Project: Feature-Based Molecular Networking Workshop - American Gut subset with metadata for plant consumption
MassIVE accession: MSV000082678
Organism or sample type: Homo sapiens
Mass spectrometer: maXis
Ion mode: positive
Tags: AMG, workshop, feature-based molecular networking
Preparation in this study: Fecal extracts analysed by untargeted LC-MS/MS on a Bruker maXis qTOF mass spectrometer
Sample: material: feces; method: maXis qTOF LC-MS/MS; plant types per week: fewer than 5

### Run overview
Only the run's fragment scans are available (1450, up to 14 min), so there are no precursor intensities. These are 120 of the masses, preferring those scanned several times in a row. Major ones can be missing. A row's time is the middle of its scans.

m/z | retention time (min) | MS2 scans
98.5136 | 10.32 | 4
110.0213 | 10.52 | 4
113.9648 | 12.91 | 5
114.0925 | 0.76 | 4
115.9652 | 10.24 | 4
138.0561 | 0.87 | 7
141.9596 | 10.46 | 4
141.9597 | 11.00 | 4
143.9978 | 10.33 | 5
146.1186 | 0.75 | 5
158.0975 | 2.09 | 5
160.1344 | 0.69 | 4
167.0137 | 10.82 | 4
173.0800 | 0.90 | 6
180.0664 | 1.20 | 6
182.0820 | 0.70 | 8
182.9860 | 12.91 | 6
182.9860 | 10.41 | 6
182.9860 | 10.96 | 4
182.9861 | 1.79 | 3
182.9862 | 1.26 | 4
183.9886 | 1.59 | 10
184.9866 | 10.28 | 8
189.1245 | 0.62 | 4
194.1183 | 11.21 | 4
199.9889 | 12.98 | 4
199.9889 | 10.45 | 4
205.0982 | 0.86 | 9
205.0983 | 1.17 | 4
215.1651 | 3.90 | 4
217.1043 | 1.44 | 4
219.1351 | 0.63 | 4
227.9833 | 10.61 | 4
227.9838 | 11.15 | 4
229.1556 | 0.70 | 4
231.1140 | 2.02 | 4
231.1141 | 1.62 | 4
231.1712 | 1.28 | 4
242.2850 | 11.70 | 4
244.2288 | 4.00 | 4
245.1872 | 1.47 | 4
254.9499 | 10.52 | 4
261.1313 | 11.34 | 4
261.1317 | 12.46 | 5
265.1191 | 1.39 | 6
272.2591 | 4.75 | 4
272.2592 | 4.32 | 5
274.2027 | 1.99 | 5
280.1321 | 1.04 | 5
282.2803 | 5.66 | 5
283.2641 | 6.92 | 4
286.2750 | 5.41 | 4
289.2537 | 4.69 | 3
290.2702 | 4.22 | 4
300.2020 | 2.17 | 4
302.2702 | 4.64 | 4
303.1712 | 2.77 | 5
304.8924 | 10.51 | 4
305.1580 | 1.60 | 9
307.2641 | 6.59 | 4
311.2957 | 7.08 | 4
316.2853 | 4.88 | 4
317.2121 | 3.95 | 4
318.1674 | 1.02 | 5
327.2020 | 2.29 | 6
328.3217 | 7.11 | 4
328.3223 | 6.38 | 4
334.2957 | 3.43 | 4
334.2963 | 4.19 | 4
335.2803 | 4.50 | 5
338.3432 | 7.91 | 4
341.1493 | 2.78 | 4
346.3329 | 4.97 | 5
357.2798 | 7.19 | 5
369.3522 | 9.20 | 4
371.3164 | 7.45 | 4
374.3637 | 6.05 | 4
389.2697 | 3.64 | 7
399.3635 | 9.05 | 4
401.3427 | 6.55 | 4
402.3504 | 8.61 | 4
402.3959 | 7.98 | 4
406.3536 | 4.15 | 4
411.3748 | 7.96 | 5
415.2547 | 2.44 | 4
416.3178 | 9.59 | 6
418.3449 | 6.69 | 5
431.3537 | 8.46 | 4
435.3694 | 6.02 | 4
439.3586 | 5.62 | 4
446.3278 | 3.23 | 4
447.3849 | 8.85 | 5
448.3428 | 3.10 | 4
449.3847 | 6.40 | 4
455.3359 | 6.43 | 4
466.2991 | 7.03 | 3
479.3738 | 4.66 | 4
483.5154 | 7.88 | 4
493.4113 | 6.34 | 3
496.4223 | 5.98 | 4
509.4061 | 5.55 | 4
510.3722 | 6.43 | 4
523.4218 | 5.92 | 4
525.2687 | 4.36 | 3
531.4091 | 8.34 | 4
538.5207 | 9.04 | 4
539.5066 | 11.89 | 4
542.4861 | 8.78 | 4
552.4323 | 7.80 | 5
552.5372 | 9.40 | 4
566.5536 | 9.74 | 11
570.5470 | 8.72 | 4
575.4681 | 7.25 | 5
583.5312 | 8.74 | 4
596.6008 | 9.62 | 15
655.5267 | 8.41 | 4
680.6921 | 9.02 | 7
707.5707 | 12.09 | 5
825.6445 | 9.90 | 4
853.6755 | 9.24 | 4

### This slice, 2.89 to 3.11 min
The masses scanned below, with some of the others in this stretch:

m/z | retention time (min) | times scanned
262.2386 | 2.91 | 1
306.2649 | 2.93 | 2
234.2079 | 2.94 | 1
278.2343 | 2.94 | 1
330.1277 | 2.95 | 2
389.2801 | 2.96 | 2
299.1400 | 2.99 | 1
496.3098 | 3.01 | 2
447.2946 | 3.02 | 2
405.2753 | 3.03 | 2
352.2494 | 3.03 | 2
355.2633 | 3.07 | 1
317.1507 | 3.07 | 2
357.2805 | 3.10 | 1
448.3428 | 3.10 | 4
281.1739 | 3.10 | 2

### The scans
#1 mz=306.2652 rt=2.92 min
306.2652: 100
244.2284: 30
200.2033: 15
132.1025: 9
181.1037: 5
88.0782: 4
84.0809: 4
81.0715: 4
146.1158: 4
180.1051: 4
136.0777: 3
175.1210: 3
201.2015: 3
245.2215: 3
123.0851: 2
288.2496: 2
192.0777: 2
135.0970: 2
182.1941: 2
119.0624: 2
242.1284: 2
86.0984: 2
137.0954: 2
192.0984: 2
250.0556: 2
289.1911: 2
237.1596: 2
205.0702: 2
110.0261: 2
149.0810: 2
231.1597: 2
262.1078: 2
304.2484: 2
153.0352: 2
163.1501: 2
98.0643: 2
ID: Tentative composition C16H36NO4+. This scan alone may not settle the call. Estimated probability 0.74.
Assigned peaks:
  84.0809 C5H10N+
  132.1025 C6H14NO2+
  149.0810 C6H13O4+
  163.1501 C12H19+
  244.2284 C14H30NO2+
  306.2652 C16H36NO4+ precursor

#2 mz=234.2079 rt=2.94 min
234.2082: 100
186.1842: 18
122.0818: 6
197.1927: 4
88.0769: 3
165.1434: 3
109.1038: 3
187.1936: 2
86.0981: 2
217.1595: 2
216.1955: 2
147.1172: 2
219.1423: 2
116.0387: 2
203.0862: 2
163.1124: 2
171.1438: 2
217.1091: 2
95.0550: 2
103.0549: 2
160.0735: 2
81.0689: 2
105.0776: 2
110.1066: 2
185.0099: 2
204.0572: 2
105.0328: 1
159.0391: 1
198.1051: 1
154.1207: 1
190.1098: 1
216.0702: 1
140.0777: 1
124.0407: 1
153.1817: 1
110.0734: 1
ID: Tentative composition C12H28NO3+. The call may need more than this one scan.

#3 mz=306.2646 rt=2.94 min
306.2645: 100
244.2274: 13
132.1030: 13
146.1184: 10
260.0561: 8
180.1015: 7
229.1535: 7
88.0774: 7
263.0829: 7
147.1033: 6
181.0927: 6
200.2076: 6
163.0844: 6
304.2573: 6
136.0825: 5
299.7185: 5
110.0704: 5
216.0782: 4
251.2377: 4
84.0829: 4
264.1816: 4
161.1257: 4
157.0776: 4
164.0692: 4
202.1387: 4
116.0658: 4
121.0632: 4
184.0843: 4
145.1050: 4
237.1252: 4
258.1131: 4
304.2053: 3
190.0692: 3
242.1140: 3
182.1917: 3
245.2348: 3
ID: Tentative composition C16H36NO4+.

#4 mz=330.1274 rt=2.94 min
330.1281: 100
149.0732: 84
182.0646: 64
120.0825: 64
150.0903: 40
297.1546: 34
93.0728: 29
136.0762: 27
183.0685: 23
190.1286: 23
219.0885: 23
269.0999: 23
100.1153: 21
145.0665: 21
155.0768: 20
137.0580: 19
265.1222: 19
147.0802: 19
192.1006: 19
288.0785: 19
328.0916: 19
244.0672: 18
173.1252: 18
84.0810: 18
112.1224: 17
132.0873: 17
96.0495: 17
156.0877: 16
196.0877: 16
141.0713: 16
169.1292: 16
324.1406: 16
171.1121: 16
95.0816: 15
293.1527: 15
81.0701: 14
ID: The ion is C17H20N3O2S+.

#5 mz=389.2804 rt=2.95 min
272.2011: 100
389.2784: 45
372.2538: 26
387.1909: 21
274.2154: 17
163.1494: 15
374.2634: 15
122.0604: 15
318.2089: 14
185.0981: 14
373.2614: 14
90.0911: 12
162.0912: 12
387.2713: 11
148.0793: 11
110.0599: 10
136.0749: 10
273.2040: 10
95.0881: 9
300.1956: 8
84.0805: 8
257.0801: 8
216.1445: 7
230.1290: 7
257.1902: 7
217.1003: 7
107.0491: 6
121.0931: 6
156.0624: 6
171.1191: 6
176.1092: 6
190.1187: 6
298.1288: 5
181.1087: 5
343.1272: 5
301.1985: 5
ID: Tentative composition C23H37N2O3+. Estimated probability 0.81.
Possible structures for C23H36N2O3 [M+H]+ (probability):
  0.31 o-Hydroxyfinasteride, CC(C)(CO)NC(=O)C1CCC2C3CCC4NC(=O)C=CC4(C)C3CCC12C
  0.03 COc1ccc2c(c1)C1CC(OC(=O)C(N)C(C)C)C(CC(C)C)CN1CC2
  0.66 other
Assigned peaks:
  84.0805 C5H10N+
  90.0911 C4H12NO+
  107.0491 C7H7O+
  110.0599 C6H8NO+
  122.0604 C7H8NO+
  163.1494 C12H19+
  185.0981 C13H13O+
  257.1902 C18H25O+
  272.2011 C18H26NO+
  318.2089 C19H28NO3+
  372.2538 C23H34NO3+
  373.2614 C23H35NO3+•
  389.2784 C23H37N2O3+ precursor

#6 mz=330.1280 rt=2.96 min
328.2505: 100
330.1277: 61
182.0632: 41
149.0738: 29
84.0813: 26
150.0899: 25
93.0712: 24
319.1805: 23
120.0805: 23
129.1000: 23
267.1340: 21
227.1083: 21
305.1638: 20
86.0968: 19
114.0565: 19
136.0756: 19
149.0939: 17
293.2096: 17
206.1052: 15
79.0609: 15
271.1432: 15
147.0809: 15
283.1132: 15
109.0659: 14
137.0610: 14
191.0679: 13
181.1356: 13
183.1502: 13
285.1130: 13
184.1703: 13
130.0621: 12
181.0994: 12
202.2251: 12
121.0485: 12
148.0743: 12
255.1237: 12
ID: The ion is C17H20N3O2S+.

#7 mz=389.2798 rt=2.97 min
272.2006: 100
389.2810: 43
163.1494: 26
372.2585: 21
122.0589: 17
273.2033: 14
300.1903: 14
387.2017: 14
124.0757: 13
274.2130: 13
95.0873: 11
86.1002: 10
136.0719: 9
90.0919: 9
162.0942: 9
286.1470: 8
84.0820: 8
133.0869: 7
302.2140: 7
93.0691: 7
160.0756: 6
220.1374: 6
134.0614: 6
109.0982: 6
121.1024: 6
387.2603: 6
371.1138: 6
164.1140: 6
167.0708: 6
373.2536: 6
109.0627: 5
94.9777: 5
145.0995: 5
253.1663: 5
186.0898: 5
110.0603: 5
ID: Tentative composition C23H37N2O3+.

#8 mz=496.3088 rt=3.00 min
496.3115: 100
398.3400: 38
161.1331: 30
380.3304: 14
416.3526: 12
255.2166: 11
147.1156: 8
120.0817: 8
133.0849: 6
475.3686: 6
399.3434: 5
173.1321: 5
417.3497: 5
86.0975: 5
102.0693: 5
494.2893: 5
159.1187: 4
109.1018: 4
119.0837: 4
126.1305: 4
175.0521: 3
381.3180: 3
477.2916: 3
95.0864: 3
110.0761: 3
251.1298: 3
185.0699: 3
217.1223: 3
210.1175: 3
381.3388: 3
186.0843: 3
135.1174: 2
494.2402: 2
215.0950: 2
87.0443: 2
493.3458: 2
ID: Tentative composition C27H46NO5S+. Estimated probability 0.83.
Possible structures for C27H45NO5S [M+H]+ (probability):
  0.11 CC1CCC2(NC1)OC1CC3C4CCC5CC(OS(=O)(=O)O)CCC5(C)C4CCC3(C)C1C2C (in silico)
  0.07 CC(C)CCCC(C)C1CCC2C3CC(=NO)C4=CC(OS(=O)(=O)O)CCC4(C)C3CCC12C
  0.82 other
Assigned peaks:
  86.0975 C5H12N+
  87.0443 C4H7O2+
  95.0864 C7H11+
  109.1018 C8H13+
  120.0817 C8H10N+
  135.1174 C10H15+
  159.1187 C12H15+
  161.1331 C12H17+
  210.1175 C8H20NO3S+
  251.1298 C14H19O4+
  255.2166 C16H31S+
  381.3388 C24H45O3+
  416.3526 C27H46NO2+
  496.3115 C27H46NO5S+ precursor

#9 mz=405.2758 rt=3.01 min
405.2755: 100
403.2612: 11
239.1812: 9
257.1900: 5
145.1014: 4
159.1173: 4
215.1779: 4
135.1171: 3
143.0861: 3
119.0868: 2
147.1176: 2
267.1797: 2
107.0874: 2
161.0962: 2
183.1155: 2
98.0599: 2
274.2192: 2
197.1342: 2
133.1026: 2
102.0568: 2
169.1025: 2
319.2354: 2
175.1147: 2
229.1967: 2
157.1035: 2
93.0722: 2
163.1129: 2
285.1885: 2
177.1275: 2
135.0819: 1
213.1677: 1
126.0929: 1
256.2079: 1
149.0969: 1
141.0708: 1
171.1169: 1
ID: Ranked ion formulas (unconfirmed): C23H37N2O4+ 0.65. Top candidate: [M+H]+ of C23H36N2O4. Under C23H37N2O4+: fragment formulas: 274.2192 C18H28NO+, 257.1900 C18H25O+, 256.2079 C18H26N+, 239.1812 C18H23+, 229.1967 C17H25+, 215.1779 C11H23N2O2+, 197.1342 C15H17+, 177.1275 C12H17O+, 171.1169 C13H15+, 169.1025 C13H13+, 163.1129 C11H15O+, 161.0962 C11H13O+, 159.1173 C12H15+, 149.0969 C10H13O+, 147.1176 C11H15+, 145.1014 C11H13+, 143.0861 C11H11+, 141.0708 C11H9+, 135.1171 C10H15+, 135.0819 C9H11O+, 133.1026 C10H13+, 126.0929 C7H12NO+, 119.0868 C9H11+, 98.0599 C5H8NO+.

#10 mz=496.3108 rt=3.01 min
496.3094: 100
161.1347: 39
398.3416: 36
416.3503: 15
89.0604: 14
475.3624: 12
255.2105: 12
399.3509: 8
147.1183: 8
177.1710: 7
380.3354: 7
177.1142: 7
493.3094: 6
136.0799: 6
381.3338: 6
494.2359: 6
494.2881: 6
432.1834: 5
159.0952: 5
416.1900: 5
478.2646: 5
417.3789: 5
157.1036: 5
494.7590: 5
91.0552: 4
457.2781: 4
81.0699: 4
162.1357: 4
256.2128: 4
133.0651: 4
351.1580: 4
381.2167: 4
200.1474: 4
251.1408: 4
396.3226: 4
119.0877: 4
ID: Tentative composition C27H46NO5S+.

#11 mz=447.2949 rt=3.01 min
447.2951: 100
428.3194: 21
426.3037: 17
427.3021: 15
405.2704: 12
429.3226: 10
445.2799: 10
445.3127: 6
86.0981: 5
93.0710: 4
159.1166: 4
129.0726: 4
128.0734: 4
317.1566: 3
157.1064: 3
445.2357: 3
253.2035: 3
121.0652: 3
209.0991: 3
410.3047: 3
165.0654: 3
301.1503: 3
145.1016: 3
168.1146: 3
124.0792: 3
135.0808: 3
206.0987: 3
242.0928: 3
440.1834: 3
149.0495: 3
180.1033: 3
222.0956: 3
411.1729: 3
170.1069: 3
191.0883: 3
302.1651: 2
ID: Low-mass fragments fit 145.1016 C11H13+, 93.0710 C7H9+.

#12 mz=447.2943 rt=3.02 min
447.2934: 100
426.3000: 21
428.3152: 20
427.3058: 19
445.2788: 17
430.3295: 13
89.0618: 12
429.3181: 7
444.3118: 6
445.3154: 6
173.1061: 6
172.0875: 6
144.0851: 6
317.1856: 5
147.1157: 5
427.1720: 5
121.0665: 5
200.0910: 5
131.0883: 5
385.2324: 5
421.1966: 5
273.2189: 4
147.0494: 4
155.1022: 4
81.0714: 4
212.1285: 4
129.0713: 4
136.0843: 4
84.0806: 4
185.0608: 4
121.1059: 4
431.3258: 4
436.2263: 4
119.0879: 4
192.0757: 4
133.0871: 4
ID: Low-mass fragments fit 172.0875 C10H10N3+, 133.0871 C6H13O3+, 129.0713 C10H9+, 84.0806 C5H10N+.

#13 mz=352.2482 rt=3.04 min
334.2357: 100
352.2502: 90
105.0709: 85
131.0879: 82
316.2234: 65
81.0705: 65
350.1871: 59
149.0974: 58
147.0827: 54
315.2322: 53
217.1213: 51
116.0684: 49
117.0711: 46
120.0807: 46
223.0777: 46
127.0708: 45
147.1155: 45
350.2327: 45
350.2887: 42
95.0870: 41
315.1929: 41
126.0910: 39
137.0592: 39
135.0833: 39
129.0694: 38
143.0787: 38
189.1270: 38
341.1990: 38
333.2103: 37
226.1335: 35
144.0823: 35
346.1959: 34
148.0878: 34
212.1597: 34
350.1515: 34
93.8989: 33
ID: Tentative composition C20H34NO4+.

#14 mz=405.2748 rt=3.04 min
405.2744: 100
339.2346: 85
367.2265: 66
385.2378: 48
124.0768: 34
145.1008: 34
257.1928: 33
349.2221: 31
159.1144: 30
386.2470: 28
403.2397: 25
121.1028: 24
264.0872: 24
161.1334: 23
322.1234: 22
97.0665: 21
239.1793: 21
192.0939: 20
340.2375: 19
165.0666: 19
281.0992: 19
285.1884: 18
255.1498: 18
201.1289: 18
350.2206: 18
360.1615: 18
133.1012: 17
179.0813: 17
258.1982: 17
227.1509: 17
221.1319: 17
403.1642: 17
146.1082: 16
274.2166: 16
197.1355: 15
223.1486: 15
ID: Low-mass fragments fit 161.1334 C12H17+, 133.1012 C10H13+, 124.0768 C7H10NO+, 121.1028 C9H13+.

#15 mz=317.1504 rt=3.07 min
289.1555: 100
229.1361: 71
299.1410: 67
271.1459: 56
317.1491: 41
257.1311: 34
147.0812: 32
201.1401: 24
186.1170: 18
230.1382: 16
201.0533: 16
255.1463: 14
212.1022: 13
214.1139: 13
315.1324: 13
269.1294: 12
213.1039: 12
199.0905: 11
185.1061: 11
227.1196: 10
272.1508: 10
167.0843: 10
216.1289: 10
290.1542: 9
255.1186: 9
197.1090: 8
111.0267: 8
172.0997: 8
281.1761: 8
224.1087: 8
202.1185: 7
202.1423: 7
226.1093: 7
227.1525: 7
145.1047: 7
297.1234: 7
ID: Ion C17H21N2O4+, likely [M+H]+ of C17H20N2O4; structure open. Estimated probability 0.81.
Assigned peaks:
  147.0812 C10H11O+
  186.1170 C12H14N2+•
  197.1090 C13H13N2+
  201.1401 C13H17N2+
  213.1039 C13H13N2O+
  224.1087 C15H14NO+
  226.1093 C11H16NO4+
  227.1196 C14H15N2O+
  229.1361 C14H17N2O+
  257.1311 C15H17N2O2+
  269.1294 C16H17N2O2+
  271.1459 C16H19N2O2+
  289.1555 C16H21N2O3+
  299.1410 C17H19N2O3+
  317.1491 C17H21N2O4+ precursor

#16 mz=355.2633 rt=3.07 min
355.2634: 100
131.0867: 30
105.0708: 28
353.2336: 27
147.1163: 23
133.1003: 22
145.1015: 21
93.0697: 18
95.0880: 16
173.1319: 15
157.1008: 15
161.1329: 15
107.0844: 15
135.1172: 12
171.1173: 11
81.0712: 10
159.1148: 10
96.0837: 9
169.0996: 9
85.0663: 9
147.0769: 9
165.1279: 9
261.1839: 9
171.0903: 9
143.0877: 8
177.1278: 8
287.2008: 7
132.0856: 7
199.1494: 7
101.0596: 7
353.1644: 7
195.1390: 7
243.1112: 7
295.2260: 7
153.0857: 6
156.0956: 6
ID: Tentative composition C24H35O2+.

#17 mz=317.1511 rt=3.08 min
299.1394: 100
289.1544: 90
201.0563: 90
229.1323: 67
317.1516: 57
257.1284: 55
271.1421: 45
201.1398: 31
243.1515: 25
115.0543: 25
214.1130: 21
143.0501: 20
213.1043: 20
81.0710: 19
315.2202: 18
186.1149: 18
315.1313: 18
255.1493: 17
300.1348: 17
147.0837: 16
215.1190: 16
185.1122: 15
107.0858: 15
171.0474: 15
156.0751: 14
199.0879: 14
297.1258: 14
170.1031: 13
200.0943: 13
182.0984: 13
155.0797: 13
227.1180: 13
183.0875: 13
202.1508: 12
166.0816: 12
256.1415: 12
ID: Ion C17H21N2O4+, likely [M+H]+ of C17H20N2O4; structure open.

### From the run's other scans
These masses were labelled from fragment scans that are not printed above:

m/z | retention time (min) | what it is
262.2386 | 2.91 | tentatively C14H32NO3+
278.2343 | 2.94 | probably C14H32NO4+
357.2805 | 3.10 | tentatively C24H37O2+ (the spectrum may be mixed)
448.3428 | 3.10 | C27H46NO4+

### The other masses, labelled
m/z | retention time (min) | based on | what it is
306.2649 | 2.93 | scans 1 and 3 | tentatively C16H36NO4+
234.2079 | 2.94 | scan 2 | tentatively C12H28NO3+
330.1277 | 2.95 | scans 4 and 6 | probably C17H20N3O2S+
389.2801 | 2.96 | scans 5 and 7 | tentatively C23H37N2O3+
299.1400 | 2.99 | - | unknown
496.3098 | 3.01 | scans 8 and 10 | tentatively C27H46NO5S+
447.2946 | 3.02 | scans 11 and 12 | unknown
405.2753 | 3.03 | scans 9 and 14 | unknown
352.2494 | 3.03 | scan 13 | tentatively C20H34NO4+
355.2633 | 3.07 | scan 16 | tentatively C24H35O2+
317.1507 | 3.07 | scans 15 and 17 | probably C17H20N2O4 [M+H]+
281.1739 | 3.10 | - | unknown